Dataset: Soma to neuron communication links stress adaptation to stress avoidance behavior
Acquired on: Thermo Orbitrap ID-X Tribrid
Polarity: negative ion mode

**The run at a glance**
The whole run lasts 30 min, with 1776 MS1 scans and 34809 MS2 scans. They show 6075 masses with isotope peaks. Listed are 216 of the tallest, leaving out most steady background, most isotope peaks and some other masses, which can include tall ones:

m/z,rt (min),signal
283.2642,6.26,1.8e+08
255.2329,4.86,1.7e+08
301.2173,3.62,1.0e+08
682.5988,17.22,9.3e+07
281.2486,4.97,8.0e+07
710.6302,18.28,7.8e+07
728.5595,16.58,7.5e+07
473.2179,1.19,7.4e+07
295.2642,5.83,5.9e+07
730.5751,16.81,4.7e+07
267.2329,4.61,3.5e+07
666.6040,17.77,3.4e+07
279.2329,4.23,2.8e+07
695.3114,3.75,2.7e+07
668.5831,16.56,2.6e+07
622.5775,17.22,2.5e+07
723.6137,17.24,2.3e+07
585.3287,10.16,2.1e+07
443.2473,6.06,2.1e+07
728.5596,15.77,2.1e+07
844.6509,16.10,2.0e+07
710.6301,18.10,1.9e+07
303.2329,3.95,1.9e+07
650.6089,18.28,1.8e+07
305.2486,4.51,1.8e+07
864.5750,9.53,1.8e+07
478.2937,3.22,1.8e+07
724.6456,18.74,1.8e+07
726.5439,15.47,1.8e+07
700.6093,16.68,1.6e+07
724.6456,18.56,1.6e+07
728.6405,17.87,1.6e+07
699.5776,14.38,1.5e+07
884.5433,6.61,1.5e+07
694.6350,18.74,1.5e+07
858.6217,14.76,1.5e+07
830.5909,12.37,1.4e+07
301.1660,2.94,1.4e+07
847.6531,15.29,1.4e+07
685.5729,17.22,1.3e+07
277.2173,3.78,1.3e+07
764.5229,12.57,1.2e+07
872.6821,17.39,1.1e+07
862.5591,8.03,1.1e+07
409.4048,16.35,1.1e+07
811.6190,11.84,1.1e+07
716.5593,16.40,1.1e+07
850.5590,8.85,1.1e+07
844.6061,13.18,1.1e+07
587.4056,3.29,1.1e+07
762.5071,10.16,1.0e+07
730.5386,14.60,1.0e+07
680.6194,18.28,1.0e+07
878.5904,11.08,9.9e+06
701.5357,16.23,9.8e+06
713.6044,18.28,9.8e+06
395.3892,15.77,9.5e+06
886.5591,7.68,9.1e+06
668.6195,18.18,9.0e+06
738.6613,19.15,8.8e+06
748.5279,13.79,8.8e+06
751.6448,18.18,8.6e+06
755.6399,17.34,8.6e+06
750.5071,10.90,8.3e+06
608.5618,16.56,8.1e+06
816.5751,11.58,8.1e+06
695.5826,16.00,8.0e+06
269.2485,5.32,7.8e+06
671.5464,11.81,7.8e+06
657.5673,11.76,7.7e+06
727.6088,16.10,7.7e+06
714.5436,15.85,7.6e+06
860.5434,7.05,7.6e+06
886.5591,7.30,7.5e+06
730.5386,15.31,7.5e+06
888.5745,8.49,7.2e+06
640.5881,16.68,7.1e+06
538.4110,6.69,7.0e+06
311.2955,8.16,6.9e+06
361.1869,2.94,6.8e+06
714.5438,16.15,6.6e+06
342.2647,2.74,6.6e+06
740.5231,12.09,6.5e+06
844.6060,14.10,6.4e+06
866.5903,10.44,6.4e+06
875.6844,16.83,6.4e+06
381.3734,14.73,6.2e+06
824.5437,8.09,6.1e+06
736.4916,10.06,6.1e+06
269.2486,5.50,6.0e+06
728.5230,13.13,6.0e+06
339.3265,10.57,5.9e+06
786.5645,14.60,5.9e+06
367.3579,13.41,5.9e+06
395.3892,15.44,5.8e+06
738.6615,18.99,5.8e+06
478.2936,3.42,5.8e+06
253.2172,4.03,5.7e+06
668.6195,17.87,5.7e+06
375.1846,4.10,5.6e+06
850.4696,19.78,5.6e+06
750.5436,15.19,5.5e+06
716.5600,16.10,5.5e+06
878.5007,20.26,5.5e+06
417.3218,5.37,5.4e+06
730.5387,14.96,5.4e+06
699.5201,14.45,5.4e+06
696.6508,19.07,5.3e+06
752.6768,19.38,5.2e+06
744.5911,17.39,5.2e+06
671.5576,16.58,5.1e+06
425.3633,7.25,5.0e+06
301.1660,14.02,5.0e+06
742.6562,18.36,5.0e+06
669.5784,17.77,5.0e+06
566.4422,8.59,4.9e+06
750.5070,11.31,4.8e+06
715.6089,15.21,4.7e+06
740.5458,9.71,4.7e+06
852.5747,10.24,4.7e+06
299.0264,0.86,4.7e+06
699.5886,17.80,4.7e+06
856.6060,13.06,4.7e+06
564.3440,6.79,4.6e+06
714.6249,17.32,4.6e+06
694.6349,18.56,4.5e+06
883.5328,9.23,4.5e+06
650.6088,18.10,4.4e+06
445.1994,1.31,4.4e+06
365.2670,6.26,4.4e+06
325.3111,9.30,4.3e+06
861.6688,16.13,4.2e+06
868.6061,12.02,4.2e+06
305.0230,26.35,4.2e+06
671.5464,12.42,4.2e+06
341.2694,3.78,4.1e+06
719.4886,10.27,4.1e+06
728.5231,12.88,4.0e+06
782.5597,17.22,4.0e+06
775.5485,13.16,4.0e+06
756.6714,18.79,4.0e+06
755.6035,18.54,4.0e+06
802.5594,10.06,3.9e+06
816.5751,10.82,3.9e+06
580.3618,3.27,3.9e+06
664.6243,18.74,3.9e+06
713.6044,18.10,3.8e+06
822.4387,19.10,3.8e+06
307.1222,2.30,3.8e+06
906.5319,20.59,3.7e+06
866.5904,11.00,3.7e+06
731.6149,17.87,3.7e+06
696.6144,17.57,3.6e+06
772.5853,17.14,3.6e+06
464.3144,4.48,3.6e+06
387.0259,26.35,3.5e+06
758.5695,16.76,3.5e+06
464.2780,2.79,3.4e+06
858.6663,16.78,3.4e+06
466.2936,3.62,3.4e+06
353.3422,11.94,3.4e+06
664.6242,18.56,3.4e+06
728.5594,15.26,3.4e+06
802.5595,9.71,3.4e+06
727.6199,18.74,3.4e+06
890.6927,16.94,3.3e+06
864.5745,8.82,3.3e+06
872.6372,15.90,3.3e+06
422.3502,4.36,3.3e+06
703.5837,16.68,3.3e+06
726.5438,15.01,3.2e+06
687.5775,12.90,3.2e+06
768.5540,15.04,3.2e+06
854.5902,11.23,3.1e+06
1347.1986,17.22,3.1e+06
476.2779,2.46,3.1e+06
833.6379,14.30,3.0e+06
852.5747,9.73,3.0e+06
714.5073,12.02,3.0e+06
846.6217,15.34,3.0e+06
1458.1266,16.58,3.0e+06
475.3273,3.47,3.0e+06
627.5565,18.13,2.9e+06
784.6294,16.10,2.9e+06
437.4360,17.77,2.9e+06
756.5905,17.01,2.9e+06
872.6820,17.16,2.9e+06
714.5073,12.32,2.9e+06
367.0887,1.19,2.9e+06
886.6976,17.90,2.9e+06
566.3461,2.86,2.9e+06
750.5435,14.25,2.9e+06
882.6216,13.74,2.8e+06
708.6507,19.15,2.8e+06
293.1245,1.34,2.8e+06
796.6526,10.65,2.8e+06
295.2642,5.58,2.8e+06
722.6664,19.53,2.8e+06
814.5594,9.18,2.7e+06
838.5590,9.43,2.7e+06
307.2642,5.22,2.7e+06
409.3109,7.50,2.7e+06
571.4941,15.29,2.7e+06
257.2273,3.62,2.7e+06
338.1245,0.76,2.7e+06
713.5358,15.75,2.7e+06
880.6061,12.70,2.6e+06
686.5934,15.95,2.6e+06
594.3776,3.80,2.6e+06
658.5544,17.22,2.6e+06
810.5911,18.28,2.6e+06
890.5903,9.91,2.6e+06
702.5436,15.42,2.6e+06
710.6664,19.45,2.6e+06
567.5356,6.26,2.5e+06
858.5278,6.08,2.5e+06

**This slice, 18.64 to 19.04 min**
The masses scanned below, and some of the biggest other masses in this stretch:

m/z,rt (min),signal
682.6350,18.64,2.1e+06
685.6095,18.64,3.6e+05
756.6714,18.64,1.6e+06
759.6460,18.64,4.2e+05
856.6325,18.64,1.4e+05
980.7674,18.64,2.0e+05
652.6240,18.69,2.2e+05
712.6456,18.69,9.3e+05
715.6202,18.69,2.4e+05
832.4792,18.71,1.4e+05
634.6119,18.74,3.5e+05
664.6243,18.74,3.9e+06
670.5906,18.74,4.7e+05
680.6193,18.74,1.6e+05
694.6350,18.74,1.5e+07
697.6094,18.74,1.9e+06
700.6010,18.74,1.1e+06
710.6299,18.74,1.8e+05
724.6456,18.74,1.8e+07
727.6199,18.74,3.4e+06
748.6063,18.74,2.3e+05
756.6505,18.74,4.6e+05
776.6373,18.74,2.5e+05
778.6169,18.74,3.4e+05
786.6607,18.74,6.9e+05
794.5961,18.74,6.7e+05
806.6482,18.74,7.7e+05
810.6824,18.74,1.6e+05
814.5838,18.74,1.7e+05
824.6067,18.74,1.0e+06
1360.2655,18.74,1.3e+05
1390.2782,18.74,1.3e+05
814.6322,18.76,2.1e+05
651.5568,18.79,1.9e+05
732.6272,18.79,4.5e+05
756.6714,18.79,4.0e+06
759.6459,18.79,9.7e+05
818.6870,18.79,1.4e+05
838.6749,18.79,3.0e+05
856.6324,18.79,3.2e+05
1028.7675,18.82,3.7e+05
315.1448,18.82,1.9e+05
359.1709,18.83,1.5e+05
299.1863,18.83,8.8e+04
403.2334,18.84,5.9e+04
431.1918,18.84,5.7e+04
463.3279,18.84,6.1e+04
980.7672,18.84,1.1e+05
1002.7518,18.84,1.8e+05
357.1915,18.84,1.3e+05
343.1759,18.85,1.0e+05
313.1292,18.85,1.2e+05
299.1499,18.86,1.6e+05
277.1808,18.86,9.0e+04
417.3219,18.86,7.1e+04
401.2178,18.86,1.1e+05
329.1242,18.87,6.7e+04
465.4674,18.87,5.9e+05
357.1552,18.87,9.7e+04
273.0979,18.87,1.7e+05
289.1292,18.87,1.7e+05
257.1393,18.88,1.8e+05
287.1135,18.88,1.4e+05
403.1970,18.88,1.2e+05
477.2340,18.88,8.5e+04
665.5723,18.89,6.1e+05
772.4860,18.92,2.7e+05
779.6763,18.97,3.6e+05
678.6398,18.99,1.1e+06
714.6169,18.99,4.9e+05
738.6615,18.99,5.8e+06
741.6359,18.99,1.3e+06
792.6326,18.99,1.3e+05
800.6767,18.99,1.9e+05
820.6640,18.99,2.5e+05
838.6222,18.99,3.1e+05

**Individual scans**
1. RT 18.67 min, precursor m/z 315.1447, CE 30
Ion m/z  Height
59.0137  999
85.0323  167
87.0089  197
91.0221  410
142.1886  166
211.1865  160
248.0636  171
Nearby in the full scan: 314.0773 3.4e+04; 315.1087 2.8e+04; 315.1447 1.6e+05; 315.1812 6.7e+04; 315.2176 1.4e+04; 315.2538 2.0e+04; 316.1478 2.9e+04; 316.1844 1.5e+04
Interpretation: Ion formula probably C15H23O7-. A better scan would help confirm this.
Peak formulas, by exact mass:
m/z 59.0137 C2H3O2-
m/z 87.0089 C3H3O3-

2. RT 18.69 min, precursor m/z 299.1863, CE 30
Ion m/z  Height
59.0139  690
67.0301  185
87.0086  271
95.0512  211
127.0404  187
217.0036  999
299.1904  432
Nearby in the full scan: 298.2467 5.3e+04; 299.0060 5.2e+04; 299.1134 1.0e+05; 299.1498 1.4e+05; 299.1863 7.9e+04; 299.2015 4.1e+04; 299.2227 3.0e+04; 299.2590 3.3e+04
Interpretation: Ion formula probably C16H27O5-. A better scan would help confirm this. The spectrum may be mixed.
Peak formulas, by exact mass:
m/z 59.0139 C2H3O2-
m/z 87.0086 C3H3O3-
m/z 95.0512 C6H7O-
m/z 127.0404 C6H7O3-

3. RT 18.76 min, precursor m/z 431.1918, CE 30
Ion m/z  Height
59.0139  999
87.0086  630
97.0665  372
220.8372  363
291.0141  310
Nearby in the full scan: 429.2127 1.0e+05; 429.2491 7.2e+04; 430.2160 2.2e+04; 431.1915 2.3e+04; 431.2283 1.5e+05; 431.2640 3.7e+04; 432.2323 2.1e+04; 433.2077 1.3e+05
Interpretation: The ion is C20H31O10-.
Peak formulas, by exact mass:
m/z 59.0139 C2H3O2-
m/z 87.0086 C3H3O3-
m/z 97.0665 C6H9O-

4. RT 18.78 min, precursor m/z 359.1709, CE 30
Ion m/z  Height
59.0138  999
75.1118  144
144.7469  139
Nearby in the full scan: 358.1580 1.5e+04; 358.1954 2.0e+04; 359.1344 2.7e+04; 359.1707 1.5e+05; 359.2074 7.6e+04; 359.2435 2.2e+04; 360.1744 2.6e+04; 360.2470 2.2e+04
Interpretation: The ion is C17H27O8-. A better scan would help confirm this.
Peak formulas, by exact mass:
m/z 59.0138 C2H3O2-

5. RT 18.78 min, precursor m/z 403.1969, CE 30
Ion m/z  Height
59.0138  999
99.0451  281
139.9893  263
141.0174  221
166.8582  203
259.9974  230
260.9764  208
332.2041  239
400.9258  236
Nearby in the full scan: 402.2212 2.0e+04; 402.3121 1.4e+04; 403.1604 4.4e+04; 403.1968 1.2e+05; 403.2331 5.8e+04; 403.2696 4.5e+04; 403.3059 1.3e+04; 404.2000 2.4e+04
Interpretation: The ion is C19H31O9-. A better scan would help confirm this. Some main peaks are unassigned, so the spectrum may be mixed. The spectrum may be mixed.

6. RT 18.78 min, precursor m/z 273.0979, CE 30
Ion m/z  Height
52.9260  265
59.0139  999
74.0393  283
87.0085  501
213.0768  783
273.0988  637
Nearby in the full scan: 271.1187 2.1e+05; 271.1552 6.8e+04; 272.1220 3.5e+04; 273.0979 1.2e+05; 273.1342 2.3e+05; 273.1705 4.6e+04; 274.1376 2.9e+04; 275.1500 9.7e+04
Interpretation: The ion is C12H17O7-.
Peak formulas, by exact mass:
m/z 59.0139 C2H3O2-
m/z 87.0085 C3H3O3-
m/z 213.0768 C10H13O5-
m/z 273.0988 precursor

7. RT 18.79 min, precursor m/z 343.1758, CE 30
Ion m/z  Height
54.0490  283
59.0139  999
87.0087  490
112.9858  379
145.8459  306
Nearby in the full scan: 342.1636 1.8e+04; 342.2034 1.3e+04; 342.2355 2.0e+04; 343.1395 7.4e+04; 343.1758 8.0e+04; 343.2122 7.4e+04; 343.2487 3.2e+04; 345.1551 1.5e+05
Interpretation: The ion is C17H27O7-.
Peak formulas, by exact mass:
m/z 59.0139 C2H3O2-
m/z 87.0087 C3H3O3-

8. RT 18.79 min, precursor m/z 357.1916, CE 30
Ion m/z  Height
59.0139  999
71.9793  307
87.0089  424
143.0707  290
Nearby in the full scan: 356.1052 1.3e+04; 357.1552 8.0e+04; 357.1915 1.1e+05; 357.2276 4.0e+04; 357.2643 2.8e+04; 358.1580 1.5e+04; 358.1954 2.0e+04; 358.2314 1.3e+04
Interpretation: The ion is C18H29O7-.
Peak formulas, by exact mass:
m/z 59.0139 C2H3O2-
m/z 87.0089 C3H3O3-
m/z 143.0707 C7H11O3-

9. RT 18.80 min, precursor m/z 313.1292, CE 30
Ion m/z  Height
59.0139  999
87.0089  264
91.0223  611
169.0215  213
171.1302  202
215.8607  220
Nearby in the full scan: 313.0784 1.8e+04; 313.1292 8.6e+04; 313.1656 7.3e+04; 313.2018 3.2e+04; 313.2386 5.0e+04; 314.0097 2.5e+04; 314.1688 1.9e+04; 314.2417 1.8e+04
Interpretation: The ion is C15H21O7-. Another ion of the same compound would help confirm this.
Peak formulas, by exact mass:
m/z 59.0139 C2H3O2-
m/z 87.0089 C3H3O3-

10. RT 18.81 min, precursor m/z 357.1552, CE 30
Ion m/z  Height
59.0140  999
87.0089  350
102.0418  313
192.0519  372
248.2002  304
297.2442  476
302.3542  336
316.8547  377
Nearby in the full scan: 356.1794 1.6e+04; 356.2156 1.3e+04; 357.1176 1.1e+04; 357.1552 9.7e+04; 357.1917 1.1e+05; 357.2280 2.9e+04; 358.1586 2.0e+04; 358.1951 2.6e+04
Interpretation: Ion formula probably C17H25O8-. A better scan would help confirm this. Some main peaks are unassigned, so the spectrum may be mixed. The spectrum may be mixed.

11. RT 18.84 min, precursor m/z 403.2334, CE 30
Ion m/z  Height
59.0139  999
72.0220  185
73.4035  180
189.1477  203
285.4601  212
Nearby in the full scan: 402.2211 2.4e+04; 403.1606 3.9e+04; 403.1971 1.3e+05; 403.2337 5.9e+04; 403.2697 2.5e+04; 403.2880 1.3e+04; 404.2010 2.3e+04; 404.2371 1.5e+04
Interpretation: Ion formula probably C20H35O8-. The spectrum may be mixed.
Peak formulas, by exact mass:
m/z 59.0139 C2H3O2-

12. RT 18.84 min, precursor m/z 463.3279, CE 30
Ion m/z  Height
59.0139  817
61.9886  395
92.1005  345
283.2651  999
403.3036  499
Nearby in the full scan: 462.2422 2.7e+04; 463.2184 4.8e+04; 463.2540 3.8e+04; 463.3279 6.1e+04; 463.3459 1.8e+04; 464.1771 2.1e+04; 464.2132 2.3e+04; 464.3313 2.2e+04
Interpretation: Ion formula probably C24H47O8-. Another ion of the same compound would help confirm this. The spectrum may be mixed.
Peak formulas, by exact mass:
m/z 59.0139 C2H3O2-
m/z 283.2651 C18H35O2-

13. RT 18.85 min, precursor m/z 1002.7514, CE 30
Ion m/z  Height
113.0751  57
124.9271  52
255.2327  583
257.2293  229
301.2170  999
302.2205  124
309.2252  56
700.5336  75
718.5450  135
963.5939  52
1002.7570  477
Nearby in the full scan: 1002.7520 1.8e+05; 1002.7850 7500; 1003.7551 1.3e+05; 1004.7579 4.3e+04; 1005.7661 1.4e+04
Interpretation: Ion formula probably C59H105NO9P-. A better scan would help confirm this.
Peak formulas, by exact mass:
m/z 255.2327 C16H31O2-
m/z 301.2170 C20H29O2-
m/z 1002.7570 precursor
Ranked candidates for C59H106NO9P [M-H]-:
CCC=CCC=CCC=CCC=CCC=CCCCC(=O)OCC(COP(=O)(O)OCCNC(=O)CCCCC)OC(=O)CCCCCCCCCCCCCCCCCCCCCCCCCCC 13%
CCC=CCC=CCC=CCC=CCC=CCCCC(=O)OCC(COP(=O)(O)OCCNC(=O)CCCCCCC)OC(=O)CCCCCCCCCCCCCCCCCCCCCCCCC 5%
CCCCCC=CCC=CCC=CCC=CCCCC(=O)NCCOP(=O)(O)OCC(COC(=O)CCCCCCCCCCCCCCC)OC(=O)CCCCCCCC=CCCCCCCCC 3%
CCC=CCC=CCC=CCC=CCC=CCCCC(=O)OC(COC(=O)CCCCCCCCCCCCCCC)COP(=O)(O)OCCNC(=O)CCCCCCCCCCCCCCCCC 3%
CCC=CCC=CCC=CCC=CCC=CCCCC(=O)OCC(COP(=O)(O)OCCNC(=O)CCCCCCCCC)OC(=O)CCCCCCCCCCCCCCCCCCCCCCC 3%
something else 73%

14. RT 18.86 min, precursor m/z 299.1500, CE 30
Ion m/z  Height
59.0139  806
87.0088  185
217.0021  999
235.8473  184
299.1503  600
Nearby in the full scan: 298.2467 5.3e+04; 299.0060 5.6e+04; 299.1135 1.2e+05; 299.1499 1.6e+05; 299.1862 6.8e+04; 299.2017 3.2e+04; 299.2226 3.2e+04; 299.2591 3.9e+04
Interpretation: The ion is C15H23O6-. Another ion of the same compound would help confirm this. The spectrum may be mixed.

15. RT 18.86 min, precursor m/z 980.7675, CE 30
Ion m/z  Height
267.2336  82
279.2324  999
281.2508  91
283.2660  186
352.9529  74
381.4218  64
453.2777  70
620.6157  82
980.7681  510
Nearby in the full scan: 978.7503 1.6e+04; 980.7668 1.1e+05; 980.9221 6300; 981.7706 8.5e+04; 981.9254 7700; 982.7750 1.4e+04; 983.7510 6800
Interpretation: Likely formula C57H108NO9P ([M-H]-, ion C57H107NO9P-).
Peak formulas, by exact mass:
m/z 267.2336 C17H31O2-
m/z 279.2324 C18H31O2-
m/z 453.2777 C25H42O5P-
m/z 620.6157 C44H78N-
m/z 980.7681 precursor
Ranked candidates for C57H108NO9P [M-H]-:
CCCCCC=CCC=CCCCCCCCC(=O)OC(COC(=O)CCCCCCCCCCCCCCCCC)COP(=O)(O)OCCNC(=O)CCCCCCCCCCCCCCC 5%
CCCCCC=CCC=CCCCCCCCC(=O)OCC(COP(=O)(O)OCCNC(=O)CCCCCCCCCCCCCCCCC)OC(=O)CCCCCCCCCCCCCCC 4%
CCCCCC=CCC=CCCCCCCCC(=O)OC(COC(=O)CCCCCCCCCCCCCCC)COP(=O)(O)OCCNC(=O)CCCCCCCCCCCCCCCCC 3%
something else 88%

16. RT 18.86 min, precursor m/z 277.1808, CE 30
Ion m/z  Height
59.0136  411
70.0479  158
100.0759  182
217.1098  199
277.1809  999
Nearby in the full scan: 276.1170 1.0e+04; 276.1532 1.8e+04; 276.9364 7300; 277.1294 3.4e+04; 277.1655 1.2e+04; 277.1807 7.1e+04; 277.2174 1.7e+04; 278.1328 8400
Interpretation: Ion formula probably C17H25O3-. The spectrum may be mixed.

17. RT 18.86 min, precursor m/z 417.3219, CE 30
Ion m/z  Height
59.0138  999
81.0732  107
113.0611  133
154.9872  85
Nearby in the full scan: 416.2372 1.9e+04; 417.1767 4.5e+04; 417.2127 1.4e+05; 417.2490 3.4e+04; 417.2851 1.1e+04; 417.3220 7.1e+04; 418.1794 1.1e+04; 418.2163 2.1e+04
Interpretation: Ion formula probably C23H45O6-. The spectrum may be mixed.
Peak formulas, by exact mass:
m/z 59.0138 C2H3O2-
m/z 113.0611 C6H9O2-

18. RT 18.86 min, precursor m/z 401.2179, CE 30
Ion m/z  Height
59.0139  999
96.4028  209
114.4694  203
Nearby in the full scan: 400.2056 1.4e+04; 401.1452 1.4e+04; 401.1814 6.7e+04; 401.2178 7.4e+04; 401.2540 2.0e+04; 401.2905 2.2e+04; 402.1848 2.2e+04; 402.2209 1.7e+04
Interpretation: The ion is C20H33O8-. A better scan would help confirm this. The spectrum may be mixed.
Peak formulas, by exact mass:
m/z 59.0139 C2H3O2-

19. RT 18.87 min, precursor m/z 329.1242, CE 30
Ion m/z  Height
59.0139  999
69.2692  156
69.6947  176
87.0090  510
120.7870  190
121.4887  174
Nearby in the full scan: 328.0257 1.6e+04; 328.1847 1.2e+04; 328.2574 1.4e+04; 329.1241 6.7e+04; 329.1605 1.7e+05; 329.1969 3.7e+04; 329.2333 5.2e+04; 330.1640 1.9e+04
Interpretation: Ion formula probably C15H21O8-. The spectrum may be mixed.
Peak formulas, by exact mass:
m/z 59.0139 C2H3O2-
m/z 87.0090 C3H3O3-

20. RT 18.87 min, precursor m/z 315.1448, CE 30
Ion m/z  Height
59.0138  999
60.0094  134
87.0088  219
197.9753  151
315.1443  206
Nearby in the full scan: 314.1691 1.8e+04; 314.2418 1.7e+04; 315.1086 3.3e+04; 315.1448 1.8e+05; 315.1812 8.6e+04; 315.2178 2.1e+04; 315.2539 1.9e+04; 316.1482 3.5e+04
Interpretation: The ion is C15H23O7-. A better scan would help confirm this.
Peak formulas, by exact mass:
m/z 59.0138 C2H3O2-
m/z 87.0088 C3H3O3-
m/z 315.1443 precursor

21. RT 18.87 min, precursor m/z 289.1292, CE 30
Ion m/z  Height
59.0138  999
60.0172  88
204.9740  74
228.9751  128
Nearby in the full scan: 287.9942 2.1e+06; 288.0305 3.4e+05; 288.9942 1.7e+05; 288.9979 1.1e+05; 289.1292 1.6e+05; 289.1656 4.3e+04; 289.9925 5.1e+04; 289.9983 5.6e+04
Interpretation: Ion formula probably C13H21O7-. A better scan would help confirm this. The spectrum may be mixed.
Peak formulas, by exact mass:
m/z 59.0138 C2H3O2-

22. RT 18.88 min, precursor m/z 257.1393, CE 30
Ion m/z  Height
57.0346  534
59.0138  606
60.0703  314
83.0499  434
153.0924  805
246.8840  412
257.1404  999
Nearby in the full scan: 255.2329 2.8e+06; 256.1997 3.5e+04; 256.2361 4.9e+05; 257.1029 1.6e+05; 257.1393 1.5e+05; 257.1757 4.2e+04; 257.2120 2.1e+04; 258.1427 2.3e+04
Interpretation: Ion formula probably C13H21O5-. The spectrum may be mixed.
Peak formulas, by exact mass:
m/z 57.0346 C3H5O-
m/z 59.0138 C2H3O2-
m/z 83.0499 C5H7O-
m/z 153.0924 C9H13O2-
m/z 257.1404 precursor

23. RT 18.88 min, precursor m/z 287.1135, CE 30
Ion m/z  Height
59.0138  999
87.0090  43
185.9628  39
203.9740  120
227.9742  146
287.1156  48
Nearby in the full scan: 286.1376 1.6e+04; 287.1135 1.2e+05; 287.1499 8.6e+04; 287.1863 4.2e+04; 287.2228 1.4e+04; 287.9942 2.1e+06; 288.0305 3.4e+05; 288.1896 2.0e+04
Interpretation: Ion formula probably C13H19O7-. The spectrum may be mixed.
Peak formulas, by exact mass:
m/z 59.0138 C2H3O2-
m/z 87.0090 C3H3O3-
m/z 287.1156 precursor

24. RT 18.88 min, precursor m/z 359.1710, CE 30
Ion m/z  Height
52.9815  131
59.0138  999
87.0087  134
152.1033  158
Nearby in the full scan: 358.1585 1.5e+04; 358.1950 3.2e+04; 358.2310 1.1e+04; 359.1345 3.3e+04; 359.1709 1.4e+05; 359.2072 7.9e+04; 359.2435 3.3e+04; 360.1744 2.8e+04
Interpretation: Ion formula probably C17H27O8-. The spectrum may be mixed.
Peak formulas, by exact mass:
m/z 59.0138 C2H3O2-
m/z 87.0087 C3H3O3-

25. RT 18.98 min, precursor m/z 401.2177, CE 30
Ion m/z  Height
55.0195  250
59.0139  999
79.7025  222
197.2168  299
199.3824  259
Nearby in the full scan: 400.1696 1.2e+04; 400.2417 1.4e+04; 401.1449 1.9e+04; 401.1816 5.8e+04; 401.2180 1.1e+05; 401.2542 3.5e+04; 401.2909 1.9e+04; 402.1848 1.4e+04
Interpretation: The ion is C20H33O8-. The spectrum may be mixed.
Peak formulas, by exact mass:
m/z 55.0195 C3H3O-
m/z 59.0139 C2H3O2-

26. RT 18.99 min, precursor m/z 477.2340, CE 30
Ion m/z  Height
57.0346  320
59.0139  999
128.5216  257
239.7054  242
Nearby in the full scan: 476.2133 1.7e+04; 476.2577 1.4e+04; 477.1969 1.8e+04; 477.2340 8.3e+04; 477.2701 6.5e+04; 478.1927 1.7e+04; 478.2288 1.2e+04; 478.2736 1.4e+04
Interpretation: Ion formula probably C22H37O11-. A better scan would help confirm this. The spectrum may be mixed.
Peak formulas, by exact mass:
m/z 57.0346 C3H5O-
m/z 59.0139 C2H3O2-

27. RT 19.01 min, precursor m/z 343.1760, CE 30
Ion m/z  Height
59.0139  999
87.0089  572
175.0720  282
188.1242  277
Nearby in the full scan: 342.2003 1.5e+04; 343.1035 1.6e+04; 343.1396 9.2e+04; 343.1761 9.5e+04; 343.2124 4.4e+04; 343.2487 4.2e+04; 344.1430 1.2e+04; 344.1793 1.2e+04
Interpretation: Ion formula probably C17H27O7-. The spectrum may be mixed.
Peak formulas, by exact mass:
m/z 59.0139 C2H3O2-
m/z 87.0089 C3H3O3-

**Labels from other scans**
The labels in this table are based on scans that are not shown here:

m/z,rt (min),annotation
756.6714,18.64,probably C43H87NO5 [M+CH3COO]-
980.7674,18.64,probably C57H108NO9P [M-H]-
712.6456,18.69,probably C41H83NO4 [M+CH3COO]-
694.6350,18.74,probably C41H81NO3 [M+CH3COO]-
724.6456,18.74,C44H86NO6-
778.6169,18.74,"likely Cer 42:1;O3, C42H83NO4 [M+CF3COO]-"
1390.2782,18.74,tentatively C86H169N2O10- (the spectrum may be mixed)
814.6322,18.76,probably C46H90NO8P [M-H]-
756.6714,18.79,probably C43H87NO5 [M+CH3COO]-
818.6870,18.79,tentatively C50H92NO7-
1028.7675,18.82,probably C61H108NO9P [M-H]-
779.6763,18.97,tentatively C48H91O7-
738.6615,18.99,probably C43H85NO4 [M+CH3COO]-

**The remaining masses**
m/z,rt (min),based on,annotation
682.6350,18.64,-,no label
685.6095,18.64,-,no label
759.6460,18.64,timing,probably [M+NO3]- of the molecule that gives 756.6714 (C43H87NO5)
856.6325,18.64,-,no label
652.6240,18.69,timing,probably [M-H]- of the molecule that gives 712.6456 (C41H83NO4)
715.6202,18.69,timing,probably [M+NO3]- of the molecule that gives 712.6456 (C41H83NO4)
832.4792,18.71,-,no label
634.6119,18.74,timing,probably [M-H]- of the molecule that gives 694.6350 (C41H81NO3)
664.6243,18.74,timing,probably [M-H]- of the molecule that gives 778.6169 (likely Cer 42:1;O3)
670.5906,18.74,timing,probably [M+Cl]- of the molecule that gives 694.6350 (C41H81NO3)
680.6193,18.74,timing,probably [M+HCOO]- of the molecule that gives 694.6350 (C41H81NO3)
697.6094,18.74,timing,probably [M+NO3]- of the molecule that gives 694.6350 (C41H81NO3)
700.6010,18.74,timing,probably [M+Cl]- of the molecule that gives 778.6169 (likely Cer 42:1;O3)
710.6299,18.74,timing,probably [M+HCOO]- of the molecule that gives 778.6169 (likely Cer 42:1;O3)
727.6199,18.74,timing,probably [M+NO3]- of the molecule that gives 778.6169 (likely Cer 42:1;O3)
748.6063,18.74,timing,probably [M+CF3COO]- of the molecule that gives 694.6350 (C41H81NO3)
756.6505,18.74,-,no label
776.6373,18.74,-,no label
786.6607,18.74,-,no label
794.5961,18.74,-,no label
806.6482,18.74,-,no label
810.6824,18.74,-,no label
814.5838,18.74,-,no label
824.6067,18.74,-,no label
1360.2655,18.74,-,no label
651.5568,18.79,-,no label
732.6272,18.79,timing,probably [M+Cl]- of the molecule that gives 756.6714 (C43H87NO5)
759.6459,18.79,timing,probably [M+NO3]- of the molecule that gives 756.6714 (C43H87NO5)
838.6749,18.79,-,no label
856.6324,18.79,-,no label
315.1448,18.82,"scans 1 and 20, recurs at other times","tentatively C15H23O7- (perhaps background, or a peak's tail)"
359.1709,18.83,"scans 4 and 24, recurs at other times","probably C17H27O8- (perhaps background, or a peak's tail)"
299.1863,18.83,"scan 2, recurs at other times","tentatively C16H27O5- (the spectrum may be mixed) (perhaps background, or a peak's tail)"
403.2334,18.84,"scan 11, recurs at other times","tentatively C20H35O8- (the spectrum may be mixed) (perhaps background, or a peak's tail)"
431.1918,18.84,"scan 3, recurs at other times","C20H31O10- (perhaps background, or a peak's tail)"
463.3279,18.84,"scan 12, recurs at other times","tentatively C24H47O8- (the spectrum may be mixed) (perhaps background, or a peak's tail)"
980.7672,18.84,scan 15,probably C57H108NO9P [M-H]-
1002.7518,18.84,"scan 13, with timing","tentatively C59H105NO9P-, though it may just be [M+Na-2H]- of the molecule that gives 980.7672 (C57H108NO9P)"
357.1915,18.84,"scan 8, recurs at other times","C18H29O7- (perhaps background, or a peak's tail)"
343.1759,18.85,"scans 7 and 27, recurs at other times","C17H27O7- (perhaps background, or a peak's tail)"
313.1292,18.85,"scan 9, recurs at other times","probably C15H21O7- (perhaps background, or a peak's tail)"
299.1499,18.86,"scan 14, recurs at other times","probably C15H23O6- (the spectrum may be mixed) (perhaps background, or a peak's tail)"
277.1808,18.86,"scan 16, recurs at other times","tentatively C17H25O3- (the spectrum may be mixed) (perhaps background, or a peak's tail)"
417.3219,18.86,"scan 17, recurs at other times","tentatively C23H45O6- (the spectrum may be mixed) (perhaps background, or a peak's tail)"
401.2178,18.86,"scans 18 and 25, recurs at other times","probably C20H33O8- (the spectrum may be mixed) (perhaps background, or a peak's tail)"
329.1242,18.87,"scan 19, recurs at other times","tentatively C15H21O8- (the spectrum may be mixed) (perhaps background, or a peak's tail)"
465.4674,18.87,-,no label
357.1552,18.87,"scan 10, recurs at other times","tentatively C17H25O8- (the spectrum may be mixed) (perhaps background, or a peak's tail)"
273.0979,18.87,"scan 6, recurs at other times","C12H17O7- (perhaps background, or a peak's tail)"
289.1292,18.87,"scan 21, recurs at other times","tentatively C13H21O7- (the spectrum may be mixed) (perhaps background, or a peak's tail)"
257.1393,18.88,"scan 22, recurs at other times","tentatively C13H21O5- (the spectrum may be mixed) (perhaps background, or a peak's tail)"
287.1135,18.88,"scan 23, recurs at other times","tentatively C13H19O7- (the spectrum may be mixed) (perhaps background, or a peak's tail)"
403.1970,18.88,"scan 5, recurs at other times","probably C19H31O9- (the spectrum may be mixed) (perhaps background, or a peak's tail)"
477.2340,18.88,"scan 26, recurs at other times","tentatively C22H37O11- (the spectrum may be mixed) (perhaps background, or a peak's tail)"
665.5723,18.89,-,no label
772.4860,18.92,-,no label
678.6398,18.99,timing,probably [M-H]- of the molecule that gives 738.6615 (C43H85NO4)
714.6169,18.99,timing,probably [M+Cl]- of the molecule that gives 738.6615 (C43H85NO4)
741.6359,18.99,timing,probably [M+NO3]- of the molecule that gives 738.6615 (C43H85NO4)
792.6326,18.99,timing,probably [M+CF3COO]- of the molecule that gives 738.6615 (C43H85NO4)
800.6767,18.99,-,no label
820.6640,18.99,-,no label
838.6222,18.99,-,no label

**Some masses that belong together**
- At 18.64 min, 2 masses probably come from one molecule, C43H87NO5: 756.6714 [M+CH3COO]- and 759.6460 [M+NO3]-.
- At 18.69 min, 3 masses probably come from one molecule, C41H83NO4: 712.6456 [M+CH3COO]-, 652.6240 [M-H]- and 715.6202 [M+NO3]-.
- At 18.74 min, 5 masses probably come from one molecule, likely Cer 42:1;O3 (C42H83NO4): 778.6169 [M+CF3COO]-, 664.6243 [M-H]-, 710.6299 [M+HCOO]-, 700.6010 [M+Cl]- and 727.6199 [M+NO3]-.
- At 18.74 min, 6 masses probably come from one molecule, C41H81NO3: 694.6350 [M+CH3COO]-, 634.6119 [M-H]-, 680.6193 [M+HCOO]-, 670.5906 [M+Cl]-, 697.6094 [M+NO3]- and 748.6063 [M+CF3COO]-.
- At 18.79 min, 3 masses probably come from one molecule, C43H87NO5: 756.6714 [M+CH3COO]-, 732.6272 [M+Cl]- and 759.6459 [M+NO3]-.
- At 18.99 min, 5 masses probably come from one molecule, C43H85NO4: 738.6615 [M+CH3COO]-, 678.6398 [M-H]-, 714.6169 [M+Cl]-, 741.6359 [M+NO3]- and 792.6326 [M+CF3COO]-.